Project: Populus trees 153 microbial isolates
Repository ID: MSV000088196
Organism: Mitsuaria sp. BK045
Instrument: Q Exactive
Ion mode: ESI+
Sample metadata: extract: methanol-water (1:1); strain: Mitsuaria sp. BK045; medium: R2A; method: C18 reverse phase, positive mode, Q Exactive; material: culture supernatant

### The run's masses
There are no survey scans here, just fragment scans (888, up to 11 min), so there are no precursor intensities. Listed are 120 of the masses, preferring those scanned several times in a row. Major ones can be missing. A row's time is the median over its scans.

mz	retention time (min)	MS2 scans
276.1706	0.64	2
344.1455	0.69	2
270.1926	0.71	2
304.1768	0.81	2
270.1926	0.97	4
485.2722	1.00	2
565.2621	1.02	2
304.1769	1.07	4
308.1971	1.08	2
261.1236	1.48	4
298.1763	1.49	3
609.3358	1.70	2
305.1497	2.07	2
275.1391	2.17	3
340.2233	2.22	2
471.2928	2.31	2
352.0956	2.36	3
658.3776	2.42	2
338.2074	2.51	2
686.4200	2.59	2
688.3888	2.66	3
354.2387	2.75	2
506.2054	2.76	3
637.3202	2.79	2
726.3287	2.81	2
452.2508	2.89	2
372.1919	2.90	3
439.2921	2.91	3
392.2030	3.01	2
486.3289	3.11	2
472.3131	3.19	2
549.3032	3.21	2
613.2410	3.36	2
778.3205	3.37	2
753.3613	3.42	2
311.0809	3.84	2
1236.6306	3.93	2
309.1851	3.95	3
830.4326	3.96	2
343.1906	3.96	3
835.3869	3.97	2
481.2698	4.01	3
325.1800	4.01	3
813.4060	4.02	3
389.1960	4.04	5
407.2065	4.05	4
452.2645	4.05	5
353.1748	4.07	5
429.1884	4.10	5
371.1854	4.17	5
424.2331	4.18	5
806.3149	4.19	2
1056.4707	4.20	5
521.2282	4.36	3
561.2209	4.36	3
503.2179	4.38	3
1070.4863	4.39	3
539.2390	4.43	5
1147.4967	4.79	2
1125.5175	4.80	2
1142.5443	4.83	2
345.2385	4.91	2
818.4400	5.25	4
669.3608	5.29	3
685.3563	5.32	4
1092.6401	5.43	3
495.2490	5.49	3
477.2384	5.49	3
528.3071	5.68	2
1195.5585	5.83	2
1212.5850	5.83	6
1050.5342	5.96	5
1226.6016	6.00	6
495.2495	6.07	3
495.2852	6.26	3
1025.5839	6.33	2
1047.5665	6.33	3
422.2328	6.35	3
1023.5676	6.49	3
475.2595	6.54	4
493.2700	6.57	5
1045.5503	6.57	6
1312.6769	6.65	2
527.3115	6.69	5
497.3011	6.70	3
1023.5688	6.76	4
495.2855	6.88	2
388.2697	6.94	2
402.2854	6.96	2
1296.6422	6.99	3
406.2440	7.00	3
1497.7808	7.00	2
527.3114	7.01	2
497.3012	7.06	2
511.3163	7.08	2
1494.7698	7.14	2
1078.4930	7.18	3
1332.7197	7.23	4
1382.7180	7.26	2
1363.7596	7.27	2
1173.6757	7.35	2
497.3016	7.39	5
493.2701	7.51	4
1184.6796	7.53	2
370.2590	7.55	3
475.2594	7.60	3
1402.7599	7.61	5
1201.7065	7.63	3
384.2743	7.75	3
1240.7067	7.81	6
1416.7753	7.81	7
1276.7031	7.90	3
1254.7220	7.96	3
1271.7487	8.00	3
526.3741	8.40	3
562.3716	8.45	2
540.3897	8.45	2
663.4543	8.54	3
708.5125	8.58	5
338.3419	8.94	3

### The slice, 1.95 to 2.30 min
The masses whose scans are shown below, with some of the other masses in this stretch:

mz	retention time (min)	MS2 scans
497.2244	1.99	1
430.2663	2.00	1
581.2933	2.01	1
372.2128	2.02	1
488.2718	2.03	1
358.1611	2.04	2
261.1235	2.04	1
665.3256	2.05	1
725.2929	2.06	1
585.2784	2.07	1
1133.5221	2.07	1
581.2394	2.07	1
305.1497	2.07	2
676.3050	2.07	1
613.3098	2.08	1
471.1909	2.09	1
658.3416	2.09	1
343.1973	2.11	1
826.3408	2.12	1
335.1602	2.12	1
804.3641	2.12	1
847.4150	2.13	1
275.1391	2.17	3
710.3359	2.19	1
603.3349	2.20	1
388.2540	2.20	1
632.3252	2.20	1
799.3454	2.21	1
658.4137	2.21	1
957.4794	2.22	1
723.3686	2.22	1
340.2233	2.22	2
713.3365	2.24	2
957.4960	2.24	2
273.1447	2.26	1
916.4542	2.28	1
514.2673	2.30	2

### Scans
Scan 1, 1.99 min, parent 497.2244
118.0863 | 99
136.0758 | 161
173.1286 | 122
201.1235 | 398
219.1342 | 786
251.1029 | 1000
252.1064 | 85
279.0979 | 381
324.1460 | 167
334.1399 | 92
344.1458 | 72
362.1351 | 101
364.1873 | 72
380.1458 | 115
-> Ion C22H33N4O9+, likely [M+H]+ of C22H32N4O9; structure open. Class: Polypeptides.
Peaks:
- m/z 380.1458 C17H22N3O7+ loss of C5H11NO2
- m/z 364.1873 C18H26N3O5+ loss of C4H7NO4
- m/z 362.1351 C17H20N3O6+ loss of C5H13NO3
- m/z 344.1458 C14H22N3O7+ loss of C8H11NO2
- m/z 334.1399 C16H20N3O5+ loss of C6H13NO4
- m/z 324.1460 C19H20N2O3+•
- m/z 279.0979 C13H15N2O5+
- m/z 251.1029 C12H15N2O4+
- m/z 219.1342 C9H19N2O4+
- m/z 201.1235 C9H17N2O3+
- m/z 173.1286 C8H17N2O2+
- m/z 136.0758 C8H10NO+
- m/z 118.0863 C5H12NO2+

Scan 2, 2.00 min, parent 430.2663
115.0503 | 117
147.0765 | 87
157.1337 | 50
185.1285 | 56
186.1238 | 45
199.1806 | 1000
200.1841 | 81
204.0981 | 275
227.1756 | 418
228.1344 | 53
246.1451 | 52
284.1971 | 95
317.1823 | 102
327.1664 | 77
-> Ion C19H36N5O6+, likely [M+H]+ of C19H35N5O6; structure open.
Peaks:
- m/z 327.1664 C14H23N4O5+ loss of C5H13NO
- m/z 317.1823 C13H25N4O5+ loss of C6H11NO
- m/z 284.1971 C14H26N3O3+ loss of C5H10N2O3
- m/z 246.1451 C10H20N3O4+ loss of C9H16N2O2
- m/z 228.1344 C10H18N3O3+
- m/z 227.1756 C12H23N2O2+
- m/z 204.0981 C7H14N3O4+
- m/z 199.1806 C11H23N2O+
- m/z 186.1238 C8H16N3O2+
- m/z 185.1285 C9H17N2O2+
- m/z 157.1337 C8H17N2O+
- m/z 147.0765 C5H11N2O3+
- m/z 115.0503 C4H7N2O2+

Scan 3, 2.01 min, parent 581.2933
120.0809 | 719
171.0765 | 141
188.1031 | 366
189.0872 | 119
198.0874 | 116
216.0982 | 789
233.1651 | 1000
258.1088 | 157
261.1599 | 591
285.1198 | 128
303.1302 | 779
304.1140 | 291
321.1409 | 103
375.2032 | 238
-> [M+H]+ of C26H40N6O9; a weak lead is CC(C)CC(N)C(=O)NC(Cc1ccccc1)C(=O)NC(C(=O)NC(CC(N)=O)C(=O)NC(CO)C(=O)O)C(C)O or something close to it.
Peaks:
- m/z 321.1409 C11H21N4O7+
- m/z 304.1140 C11H18N3O7+
- m/z 303.1302 C11H19N4O6+
- m/z 285.1198 C11H17N4O5+
- m/z 261.1599 C15H21N2O2+
- m/z 258.1088 C10H16N3O5+
- m/z 233.1651 C14H21N2O+
- m/z 216.0982 C8H14N3O4+
- m/z 198.0874 C8H12N3O3+
- m/z 189.0872 C7H13N2O4+
- m/z 188.1031 C7H14N3O3+
- m/z 171.0765 C7H11N2O3+
- m/z 120.0809 C8H10N+

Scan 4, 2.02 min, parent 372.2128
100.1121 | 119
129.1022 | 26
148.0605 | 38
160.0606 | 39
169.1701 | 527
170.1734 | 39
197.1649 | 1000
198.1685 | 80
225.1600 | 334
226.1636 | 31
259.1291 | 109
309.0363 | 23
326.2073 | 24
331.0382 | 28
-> Ion C17H30N3O6+, likely [M+H]+ of C17H29N3O6; structure open.
Peaks:
- m/z 259.1291 C11H19N2O5+ loss of C6H11NO
- m/z 225.1600 C12H21N2O2+ loss of C5H9NO4
- m/z 197.1649 C11H21N2O+ loss of C6H9NO5
- m/z 169.1701 C10H21N2+
- m/z 100.1121 C6H14N+

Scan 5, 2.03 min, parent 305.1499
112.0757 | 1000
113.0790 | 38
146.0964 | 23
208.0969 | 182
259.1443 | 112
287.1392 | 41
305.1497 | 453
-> Ion C16H21N2O4+, likely [M+H]+ of C16H20N2O4; structure open. Class: Carboxylic acids and derivatives.
Structure candidates for C16H20N2O4 [M+H]+, most likely first:
- CC(=O)N1CCCC1C(=O)NC(Cc1ccccc1)C(=O)O 0.23
- CC(=O)NC(Cc1ccccc1)C(=O)N1CCCC1C(=O)O 0.04
- other 0.73
Peaks:
- m/z 305.1497 C16H21N2O4+ precursor
- m/z 287.1392 C16H19N2O3+ loss of H2O
- m/z 259.1443 C15H19N2O2+ loss of CH2O2
- m/z 208.0969 C11H14NO3+ loss of C5H7NO
- m/z 112.0757 C6H10NO+ loss of C10H11NO3

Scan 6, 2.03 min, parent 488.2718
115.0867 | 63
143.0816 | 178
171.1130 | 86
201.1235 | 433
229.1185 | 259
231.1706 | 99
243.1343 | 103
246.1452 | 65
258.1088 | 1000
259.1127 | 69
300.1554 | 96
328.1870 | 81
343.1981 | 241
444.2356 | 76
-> Ion C21H38N5O8+, likely [M+H]+ of C21H37N5O8; structure open.
Peaks:
- m/z 444.2356 C20H34N3O8+ loss of CH4N2
- m/z 343.1981 C15H27N4O5+ loss of C6H11NO3
- m/z 328.1870 C15H26N3O5+ loss of C6H12N2O3
- m/z 300.1554 C13H22N3O5+ loss of C8H16N2O3
- m/z 258.1088 C10H16N3O5+
- m/z 246.1452 C10H20N3O4+
- m/z 243.1343 C11H19N2O4+
- m/z 231.1706 C11H23N2O3+
- m/z 229.1185 C10H17N2O4+
- m/z 201.1235 C9H17N2O3+
- m/z 171.1130 C8H15N2O2+
- m/z 143.0816 C6H11N2O2+
- m/z 115.0867 C5H11N2O+

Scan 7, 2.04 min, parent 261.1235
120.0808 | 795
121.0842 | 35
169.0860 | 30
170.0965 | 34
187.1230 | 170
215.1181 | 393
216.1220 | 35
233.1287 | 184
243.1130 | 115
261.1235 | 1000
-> [M+H]+ of C14H16N2O3; probably cyclo(-L-Phe-D-6-Hyp), O=C1C(Cc2ccccc2)N=C(O)C2(O)CCCN12 or a near isomer. Class: Carboxylic acids and derivatives.
Peaks:
- m/z 261.1235 C14H17N2O3+ precursor
- m/z 243.1130 C14H15N2O2+ loss of H2O
- m/z 233.1287 C13H17N2O2+ loss of CO
- m/z 215.1181 C13H15N2O+ loss of CH2O2
- m/z 187.1230 C12H15N2+ loss of C2H2O3
- m/z 170.0965 C12H12N+ loss of C2H5NO3
- m/z 120.0808 C8H10N+ loss of C6H7NO3

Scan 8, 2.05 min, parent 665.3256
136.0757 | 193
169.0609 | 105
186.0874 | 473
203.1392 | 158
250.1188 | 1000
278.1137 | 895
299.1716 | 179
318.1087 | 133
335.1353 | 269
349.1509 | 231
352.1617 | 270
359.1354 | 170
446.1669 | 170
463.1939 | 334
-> Ion C29H45N8O10+, likely [M+H]+ of C29H44N8O10; structure open. Class: Polypeptides.
Peaks:
- m/z 463.1939 C20H27N6O7+
- m/z 446.1669 C20H24N5O7+
- m/z 318.1087 C15H16N3O5+
- m/z 299.1716 C13H23N4O4+
- m/z 278.1137 C13H16N3O4+
- m/z 250.1188 C12H16N3O3+
- m/z 203.1392 C9H19N2O3+
- m/z 186.0874 C7H12N3O3+
- m/z 169.0609 C7H9N2O3+
- m/z 136.0757 C8H10NO+

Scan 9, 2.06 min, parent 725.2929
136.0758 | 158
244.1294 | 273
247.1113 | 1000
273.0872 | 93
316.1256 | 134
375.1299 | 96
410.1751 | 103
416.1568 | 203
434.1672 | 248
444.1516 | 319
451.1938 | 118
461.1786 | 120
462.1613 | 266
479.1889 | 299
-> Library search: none. No formula scored well. By mass alone: 136.0758 C8H10NO+.

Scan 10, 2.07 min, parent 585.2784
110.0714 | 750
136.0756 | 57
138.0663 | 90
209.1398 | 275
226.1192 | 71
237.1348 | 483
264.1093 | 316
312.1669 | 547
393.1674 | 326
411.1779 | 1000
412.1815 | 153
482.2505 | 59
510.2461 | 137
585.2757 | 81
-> Best ion formula, uncertain: C27H37N8O7+.
Peaks:
- m/z 585.2757 C27H37N8O7+ precursor
- m/z 510.2461 C25H32N7O5+ loss of C2H5NO2
- m/z 482.2505 C24H32N7O4+ loss of C3H5NO3
- m/z 411.1779 C20H23N6O4+ loss of C7H14N2O3
- m/z 312.1669 C13H22N5O4+
- m/z 264.1093 C11H14N5O3+
- m/z 237.1348 C11H17N4O2+
- m/z 226.1192 C10H16N3O3+
- m/z 209.1398 C10H17N4O+
- m/z 138.0663 C6H8N3O+
- m/z 136.0756 C8H10NO+
- m/z 110.0714 C5H8N3+

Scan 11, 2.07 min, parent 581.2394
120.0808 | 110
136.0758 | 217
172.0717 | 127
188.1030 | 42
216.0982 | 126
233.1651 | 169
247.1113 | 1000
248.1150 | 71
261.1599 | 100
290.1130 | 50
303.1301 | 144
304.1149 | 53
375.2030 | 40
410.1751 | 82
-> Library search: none. Candidate ion formulas, none certain: C33H33N4O6+ 0.10; C25H37N6O8S+ 0.09. By mass alone: 172.0717 C6H10N3O3+, 136.0758 C8H10NO+, 120.0808 C8H10N+.

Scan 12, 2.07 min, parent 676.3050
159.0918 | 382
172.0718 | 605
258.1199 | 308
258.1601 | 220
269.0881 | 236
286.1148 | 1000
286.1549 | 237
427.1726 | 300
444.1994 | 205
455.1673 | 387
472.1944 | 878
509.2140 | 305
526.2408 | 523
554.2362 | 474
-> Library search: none. No formula scored well. By mass alone: 172.0718 C6H10N3O3+, 159.0918 C10H11N2+.

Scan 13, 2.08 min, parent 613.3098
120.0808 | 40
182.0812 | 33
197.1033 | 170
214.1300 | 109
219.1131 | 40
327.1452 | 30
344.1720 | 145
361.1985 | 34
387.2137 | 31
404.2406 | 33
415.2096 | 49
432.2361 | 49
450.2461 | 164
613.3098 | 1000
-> Best ion formula, uncertain: C29H41N8O7+.
Peaks:
- m/z 613.3098 C29H41N8O7+ precursor
- m/z 450.2461 C20H32N7O5+ loss of C9H9NO2
- m/z 432.2361 C20H30N7O4+ loss of C9H11NO3
- m/z 415.2096 C20H27N6O4+ loss of C9H14N2O3
- m/z 219.1131 C12H15N2O2+
- m/z 214.1300 C8H16N5O2+
- m/z 197.1033 C8H13N4O2+
- m/z 182.0812 C9H12NO3+
- m/z 120.0808 C8H10N+

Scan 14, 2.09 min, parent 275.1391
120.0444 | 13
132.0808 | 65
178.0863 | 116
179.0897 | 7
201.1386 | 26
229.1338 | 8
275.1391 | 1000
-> Ion C15H19N2O3+, likely [M+H]+ of C15H18N2O3; structure open.
Structure candidates for C15H18N2O3 [M+H]+, most likely first:
- O=C(O)C1Cc2ccccc2CN1C(=O)C1CCCN1 0.16
- O=C(O)C1c2ccccc2CCN1C(=O)C1CCCN1 0.05
- O=C(O)C1CCCN1C(=O)C1Cc2ccccc2CN1 0.03
- other 0.76
Peaks:
- m/z 275.1391 C15H19N2O3+ precursor
- m/z 229.1338 C14H17N2O+ loss of CH2O2
- m/z 201.1386 C13H17N2+ loss of C2H2O3
- m/z 178.0863 C10H12NO2+ loss of C5H7NO
- m/z 132.0808 C9H10N+ loss of C6H9NO3
- m/z 120.0444 C7H6NO+ loss of C8H13NO2

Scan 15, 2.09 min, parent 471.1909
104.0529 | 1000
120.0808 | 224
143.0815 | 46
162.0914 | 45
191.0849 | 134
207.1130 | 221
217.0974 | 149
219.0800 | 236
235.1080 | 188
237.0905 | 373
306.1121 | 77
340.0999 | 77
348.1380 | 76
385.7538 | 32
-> Ion C20H31N4O7S+, likely [M+H]+ of C20H30N4O7S; structure open. Class: Polypeptides.
Peaks:
- m/z 348.1380 C17H22N3O3S+ loss of C3H9NO4
- m/z 340.0999 C19H18NO3S+
- m/z 235.1080 C12H15N2O3+
- m/z 217.0974 C12H13N2O2+
- m/z 207.1130 C11H15N2O2+
- m/z 162.0914 C10H12NO+
- m/z 143.0815 C6H11N2O2+
- m/z 120.0808 C8H10N+
- m/z 104.0529 C4H10NS+

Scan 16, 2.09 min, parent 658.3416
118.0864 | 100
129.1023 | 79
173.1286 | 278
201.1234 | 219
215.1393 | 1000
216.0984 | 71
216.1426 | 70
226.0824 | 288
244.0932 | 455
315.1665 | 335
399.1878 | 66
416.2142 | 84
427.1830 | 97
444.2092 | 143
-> Best ion formula, uncertain: C31H49N5NaO9+. This ion alone may not settle the call.
Peaks:
- m/z 416.2142 C17H30N5O7+
- m/z 315.1665 C13H23N4O5+
- m/z 244.0932 C9H14N3O5+
- m/z 226.0824 C9H12N3O4+
- m/z 216.0984 C8H14N3O4+
- m/z 215.1393 C10H19N2O3+
- m/z 201.1234 C9H17N2O3+
- m/z 173.1286 C8H17N2O2+
- m/z 129.1023 C6H13N2O+
- m/z 118.0864 C5H12NO2+

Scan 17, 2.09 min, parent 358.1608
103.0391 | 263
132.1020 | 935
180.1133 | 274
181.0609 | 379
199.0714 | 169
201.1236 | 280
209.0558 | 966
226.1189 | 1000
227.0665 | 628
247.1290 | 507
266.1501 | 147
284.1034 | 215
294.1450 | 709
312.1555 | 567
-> Ion C15H24N3O7+, likely [M+H]+ of C15H23N3O7; structure open.
Peaks:
- m/z 312.1555 C14H22N3O5+ loss of CH2O2
- m/z 294.1450 C14H20N3O4+ loss of CH2O2 + H2O
- m/z 266.1501 C13H20N3O3+ loss of C2H4O4
- m/z 247.1290 C10H19N2O5+ loss of C5H5NO2
- m/z 227.0665 C9H11N2O5+ loss of C6H13NO2
- m/z 226.1189 C10H16N3O3+ loss of C5H8O4
- m/z 209.0558 C9H9N2O4+ loss of C6H15NO3
- m/z 201.1236 C9H17N2O3+ loss of C6H7NO4
- m/z 199.0714 C8H11N2O4+ loss of C7H13NO3
- m/z 181.0609 C8H9N2O3+ loss of C7H15NO4
- m/z 180.1133 C9H14N3O+ loss of C6H10O6
- m/z 132.1020 C6H14NO2+
- m/z 103.0391 C4H7O3+

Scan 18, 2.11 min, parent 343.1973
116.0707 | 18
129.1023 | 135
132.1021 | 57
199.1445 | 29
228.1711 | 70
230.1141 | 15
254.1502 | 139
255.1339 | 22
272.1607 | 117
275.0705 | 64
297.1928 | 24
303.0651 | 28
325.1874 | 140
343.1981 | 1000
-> Best ion formula, uncertain: C15H27N4O5+.
Peaks:
- m/z 343.1981 C15H27N4O5+ precursor
- m/z 325.1874 C15H25N4O4+ loss of H2O
- m/z 297.1928 C14H25N4O3+ loss of CH2O2
- m/z 272.1607 C12H22N3O4+ loss of C3H5NO
- m/z 255.1339 C12H19N2O4+ loss of C3H8N2O
- m/z 254.1502 C12H20N3O3+ loss of C3H7NO2
- m/z 230.1141 C9H16N3O4+ loss of C6H11NO
- m/z 228.1711 C11H22N3O2+ loss of C4H5NO3
- m/z 199.1445 C10H19N2O2+ loss of C5H8N2O3
- m/z 132.1021 C6H14NO2+
- m/z 129.1023 C6H13N2O+
- m/z 116.0707 C5H10NO2+

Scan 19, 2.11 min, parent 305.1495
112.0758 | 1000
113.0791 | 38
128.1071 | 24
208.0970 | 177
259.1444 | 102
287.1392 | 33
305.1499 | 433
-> Ion C16H21N2O4+, likely [M+H]+ of C16H20N2O4; structure open. Class: Carboxylic acids and derivatives.
Structure candidates for C16H20N2O4 [M+H]+, most likely first:
- CC(=O)N1CCCC1C(=O)NC(Cc1ccccc1)C(=O)O 0.23
- CC(=O)NC(Cc1ccccc1)C(=O)N1CCCC1C(=O)O 0.04
- other 0.73
Peaks:
- m/z 305.1499 C16H21N2O4+ precursor
- m/z 259.1444 C15H19N2O2+ loss of CH2O2
- m/z 208.0970 C11H14NO3+ loss of C5H7NO
- m/z 112.0758 C6H10NO+ loss of C10H11NO3

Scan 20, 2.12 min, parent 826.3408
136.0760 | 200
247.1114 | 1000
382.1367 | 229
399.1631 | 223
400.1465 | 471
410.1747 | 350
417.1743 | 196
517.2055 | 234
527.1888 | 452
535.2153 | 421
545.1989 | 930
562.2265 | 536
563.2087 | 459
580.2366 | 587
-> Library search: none. No formula scored well. By mass alone: 136.0760 C8H10NO+.

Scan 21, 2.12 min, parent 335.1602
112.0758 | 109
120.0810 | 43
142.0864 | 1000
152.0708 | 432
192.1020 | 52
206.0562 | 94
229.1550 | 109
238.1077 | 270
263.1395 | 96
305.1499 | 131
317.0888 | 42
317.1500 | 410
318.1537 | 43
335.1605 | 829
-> Ion C17H23N2O5+, likely [M+H]+ of C17H22N2O5; structure open. Class: Carboxylic acids and derivatives.
Peaks:
- m/z 335.1605 C17H23N2O5+ precursor
- m/z 317.1500 C17H21N2O4+ loss of H2O
- m/z 305.1499 C16H21N2O4+ loss of CH2O
- m/z 263.1395 C14H19N2O3+ loss of C3H4O2
- m/z 238.1077 C12H16NO4+ loss of C5H7NO
- m/z 192.1020 C11H14NO2+ loss of C6H9NO3
- m/z 152.0708 C8H10NO2+ loss of C9H13NO3
- m/z 142.0864 C7H12NO2+ loss of C10H11NO3
- m/z 120.0810 C8H10N+
- m/z 112.0758 C6H10NO+

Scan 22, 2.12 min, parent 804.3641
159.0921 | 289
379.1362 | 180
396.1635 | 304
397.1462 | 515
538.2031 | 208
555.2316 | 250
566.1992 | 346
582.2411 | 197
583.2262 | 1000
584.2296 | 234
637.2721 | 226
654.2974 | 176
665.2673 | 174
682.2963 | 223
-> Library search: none. No formula scored well. By mass alone: 159.0921 C10H11N2+.

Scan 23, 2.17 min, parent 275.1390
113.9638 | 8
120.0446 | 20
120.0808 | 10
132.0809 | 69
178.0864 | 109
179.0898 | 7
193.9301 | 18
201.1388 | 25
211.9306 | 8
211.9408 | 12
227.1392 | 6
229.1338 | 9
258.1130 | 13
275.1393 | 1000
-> Ion C15H19N2O3+, likely [M+H]+ of C15H18N2O3; structure open.
Structure candidates for C15H18N2O3 [M+H]+, most likely first:
- O=C(O)C1Cc2ccccc2CN1C(=O)C1CCCN1 0.16
- O=C(O)C1c2ccccc2CCN1C(=O)C1CCCN1 0.05
- O=C(O)C1CCCN1C(=O)C1Cc2ccccc2CN1 0.03
- other 0.76
Peaks:
- m/z 275.1393 C15H19N2O3+ precursor
- m/z 258.1130 C15H16NO3+ loss of NH3
- m/z 229.1338 C14H17N2O+ loss of CH2O2
- m/z 201.1388 C13H17N2+ loss of C2H2O3
- m/z 178.0864 C10H12NO2+ loss of C5H7NO
- m/z 132.0809 C9H10N+ loss of C6H9NO3
- m/z 120.0808 C8H10N+ loss of C7H9NO3
- m/z 120.0446 C7H6NO+ loss of C8H13NO2

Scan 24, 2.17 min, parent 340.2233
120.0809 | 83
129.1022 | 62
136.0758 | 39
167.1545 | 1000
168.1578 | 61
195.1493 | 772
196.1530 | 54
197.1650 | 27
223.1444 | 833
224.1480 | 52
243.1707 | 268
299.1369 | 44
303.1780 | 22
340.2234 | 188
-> Best ion formula, uncertain: C17H30N3O4+.
Peaks:
- m/z 340.2234 C17H30N3O4+ precursor
- m/z 243.1707 C12H23N2O3+ loss of C5H7NO
- m/z 223.1444 C12H19N2O2+ loss of C5H11NO2
- m/z 195.1493 C11H19N2O+ loss of C6H11NO3
- m/z 167.1545 C10H19N2+ loss of C7H11NO4
- m/z 129.1022 C6H13N2O+
- m/z 120.0809 C8H10N+

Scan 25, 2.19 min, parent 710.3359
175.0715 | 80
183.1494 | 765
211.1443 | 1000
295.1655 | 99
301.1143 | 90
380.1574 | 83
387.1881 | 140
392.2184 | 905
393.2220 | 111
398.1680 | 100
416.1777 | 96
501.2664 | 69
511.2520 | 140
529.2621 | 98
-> Best ion formula, uncertain: C31H48N7O12+.
Peaks:
- m/z 529.2621 C22H37N6O9+ loss of C9H11NO3
- m/z 398.1680 C16H24N5O7+
- m/z 387.1881 C16H27N4O7+
- m/z 380.1574 C16H22N5O6+
- m/z 295.1655 C15H23N2O4+
- m/z 211.1443 C11H19N2O2+
- m/z 183.1494 C10H19N2O+
- m/z 175.0715 C6H11N2O4+

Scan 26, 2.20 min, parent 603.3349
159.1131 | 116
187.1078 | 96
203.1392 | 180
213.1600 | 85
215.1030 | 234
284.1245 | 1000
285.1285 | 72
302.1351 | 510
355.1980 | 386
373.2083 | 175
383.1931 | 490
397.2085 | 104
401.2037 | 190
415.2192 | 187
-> Ion C26H47N6O10+, likely [M+H]+ of C26H46N6O10; structure open. Class: Carboxylic acids and derivatives.
Peaks:
- m/z 415.2192 C18H31N4O7+ loss of C8H16N2O3
- m/z 401.2037 C17H29N4O7+
- m/z 302.1351 C12H20N3O6+
- m/z 284.1245 C12H18N3O5+
- m/z 215.1030 C9H15N2O4+
- m/z 213.1600 C11H21N2O2+
- m/z 203.1392 C9H19N2O3+
- m/z 187.1078 C8H15N2O3+
- m/z 159.1131 C7H15N2O2+

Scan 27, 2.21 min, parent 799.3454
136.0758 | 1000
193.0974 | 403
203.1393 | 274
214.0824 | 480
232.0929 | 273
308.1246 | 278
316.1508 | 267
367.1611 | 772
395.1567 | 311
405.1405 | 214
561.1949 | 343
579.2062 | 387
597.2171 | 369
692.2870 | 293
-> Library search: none. No formula scored well. By mass alone: 136.0758 C8H10NO+.

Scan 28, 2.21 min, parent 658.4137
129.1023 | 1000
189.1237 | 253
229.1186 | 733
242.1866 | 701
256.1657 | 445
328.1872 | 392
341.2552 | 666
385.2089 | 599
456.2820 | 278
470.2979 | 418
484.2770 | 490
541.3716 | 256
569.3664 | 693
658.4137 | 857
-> Ion C30H56N7O9+, likely [M+H]+ of C30H55N7O9; structure open.
Peaks:
- m/z 658.4137 C30H56N7O9+ precursor
- m/z 569.3664 C27H49N6O7+ loss of C3H7NO2
- m/z 541.3716 C26H49N6O6+ loss of C4H7NO3
- m/z 484.2770 C22H38N5O7+ loss of C8H18N2O2
- m/z 470.2979 C22H40N5O6+ loss of C8H16N2O3
- m/z 456.2820 C21H38N5O6+
- m/z 385.2089 C17H29N4O6+
- m/z 341.2552 C17H33N4O3+
- m/z 256.1657 C12H22N3O3+
- m/z 242.1866 C12H24N3O2+
- m/z 229.1186 C10H17N2O4+
- m/z 189.1237 C8H17N2O3+
- m/z 129.1023 C6H13N2O+

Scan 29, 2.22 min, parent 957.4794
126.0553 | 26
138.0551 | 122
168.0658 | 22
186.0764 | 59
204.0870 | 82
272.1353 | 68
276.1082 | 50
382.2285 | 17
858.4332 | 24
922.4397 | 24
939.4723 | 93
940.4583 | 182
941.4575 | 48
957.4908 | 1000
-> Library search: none. No formula scored well. By mass alone: 168.0658 C8H10NO3+, 138.0551 C7H8NO2+, 126.0553 C6H8NO2+.

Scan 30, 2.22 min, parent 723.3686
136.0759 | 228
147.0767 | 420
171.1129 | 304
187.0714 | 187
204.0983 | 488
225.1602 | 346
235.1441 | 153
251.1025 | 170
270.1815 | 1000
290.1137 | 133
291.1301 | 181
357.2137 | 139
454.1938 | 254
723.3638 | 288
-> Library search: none. No formula scored well. By mass alone: 171.1129 C8H15N2O2+, 147.0767 C5H11N2O3+, 136.0759 C8H10NO+.

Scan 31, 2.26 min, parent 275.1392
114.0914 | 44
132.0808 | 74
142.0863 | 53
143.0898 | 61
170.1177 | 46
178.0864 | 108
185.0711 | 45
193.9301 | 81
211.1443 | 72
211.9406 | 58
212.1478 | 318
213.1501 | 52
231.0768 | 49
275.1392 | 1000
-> Ion C15H19N2O3+, likely [M+H]+ of C15H18N2O3; structure open.

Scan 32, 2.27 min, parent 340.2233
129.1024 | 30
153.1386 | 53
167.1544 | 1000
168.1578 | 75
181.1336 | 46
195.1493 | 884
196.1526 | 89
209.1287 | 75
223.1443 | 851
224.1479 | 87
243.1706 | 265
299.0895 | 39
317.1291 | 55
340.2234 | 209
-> Best ion formula, uncertain: C17H30N3O4+.
Peaks:
- m/z 340.2234 C17H30N3O4+ precursor
- m/z 243.1706 C12H23N2O3+ loss of C5H7NO
- m/z 223.1443 C12H19N2O2+ loss of C5H11NO2
- m/z 209.1287 C11H17N2O2+ loss of C6H13NO2
- m/z 195.1493 C11H19N2O+ loss of C6H11NO3
- m/z 181.1336 C10H17N2O+ loss of C7H13NO3
- m/z 167.1544 C10H19N2+ loss of C7H11NO4
- m/z 153.1386 C9H17N2+ loss of C8H13NO4

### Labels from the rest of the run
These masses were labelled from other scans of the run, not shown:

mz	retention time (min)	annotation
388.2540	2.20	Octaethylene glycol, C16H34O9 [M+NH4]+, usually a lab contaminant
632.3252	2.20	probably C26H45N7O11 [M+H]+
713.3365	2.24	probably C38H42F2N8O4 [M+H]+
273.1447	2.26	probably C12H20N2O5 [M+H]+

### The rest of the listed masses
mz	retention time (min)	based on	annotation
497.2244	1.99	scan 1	probably C22H32N4O9 [M+H]+
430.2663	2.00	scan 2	probably C19H35N5O6 [M+H]+
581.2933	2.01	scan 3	tentatively CC(C)CC(N)C(=O)NC(Cc1ccccc1)C(=O)NC(C(=O)NC(CC(N)=O)C(=O)NC(CO)C(=O)O)C(C)O or an isomer, C26H40N6O9 [M+H]+
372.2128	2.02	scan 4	probably C17H29N3O6 [M+H]+
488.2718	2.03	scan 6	probably C21H37N5O8 [M+H]+
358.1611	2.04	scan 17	probably C15H23N3O7 [M+H]+
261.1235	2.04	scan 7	likely cyclo(-L-Phe-D-6-Hyp) or an isomer, C14H16N2O3 [M+H]+
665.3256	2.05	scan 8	probably C29H44N8O10 [M+H]+
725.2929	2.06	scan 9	no label
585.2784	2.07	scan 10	tentatively C27H37N8O7+
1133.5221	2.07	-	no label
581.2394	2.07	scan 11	no label
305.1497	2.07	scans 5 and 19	probably C16H20N2O4 [M+H]+
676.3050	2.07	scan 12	no label
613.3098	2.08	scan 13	tentatively C29H41N8O7+
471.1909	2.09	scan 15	probably C20H30N4O7S [M+H]+
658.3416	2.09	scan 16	tentatively C31H49N5NaO9+
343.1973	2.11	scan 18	tentatively C15H27N4O5+
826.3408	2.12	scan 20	no label
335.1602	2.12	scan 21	probably C17H22N2O5 [M+H]+
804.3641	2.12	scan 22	no label
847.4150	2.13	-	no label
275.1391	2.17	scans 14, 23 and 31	probably C15H18N2O3 [M+H]+
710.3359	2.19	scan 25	tentatively C31H48N7O12+
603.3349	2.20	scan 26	probably C26H46N6O10 [M+H]+
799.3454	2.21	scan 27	no label
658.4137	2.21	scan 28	probably C30H55N7O9 [M+H]+
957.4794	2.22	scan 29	no label
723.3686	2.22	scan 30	no label
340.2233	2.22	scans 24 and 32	tentatively C17H30N3O4+
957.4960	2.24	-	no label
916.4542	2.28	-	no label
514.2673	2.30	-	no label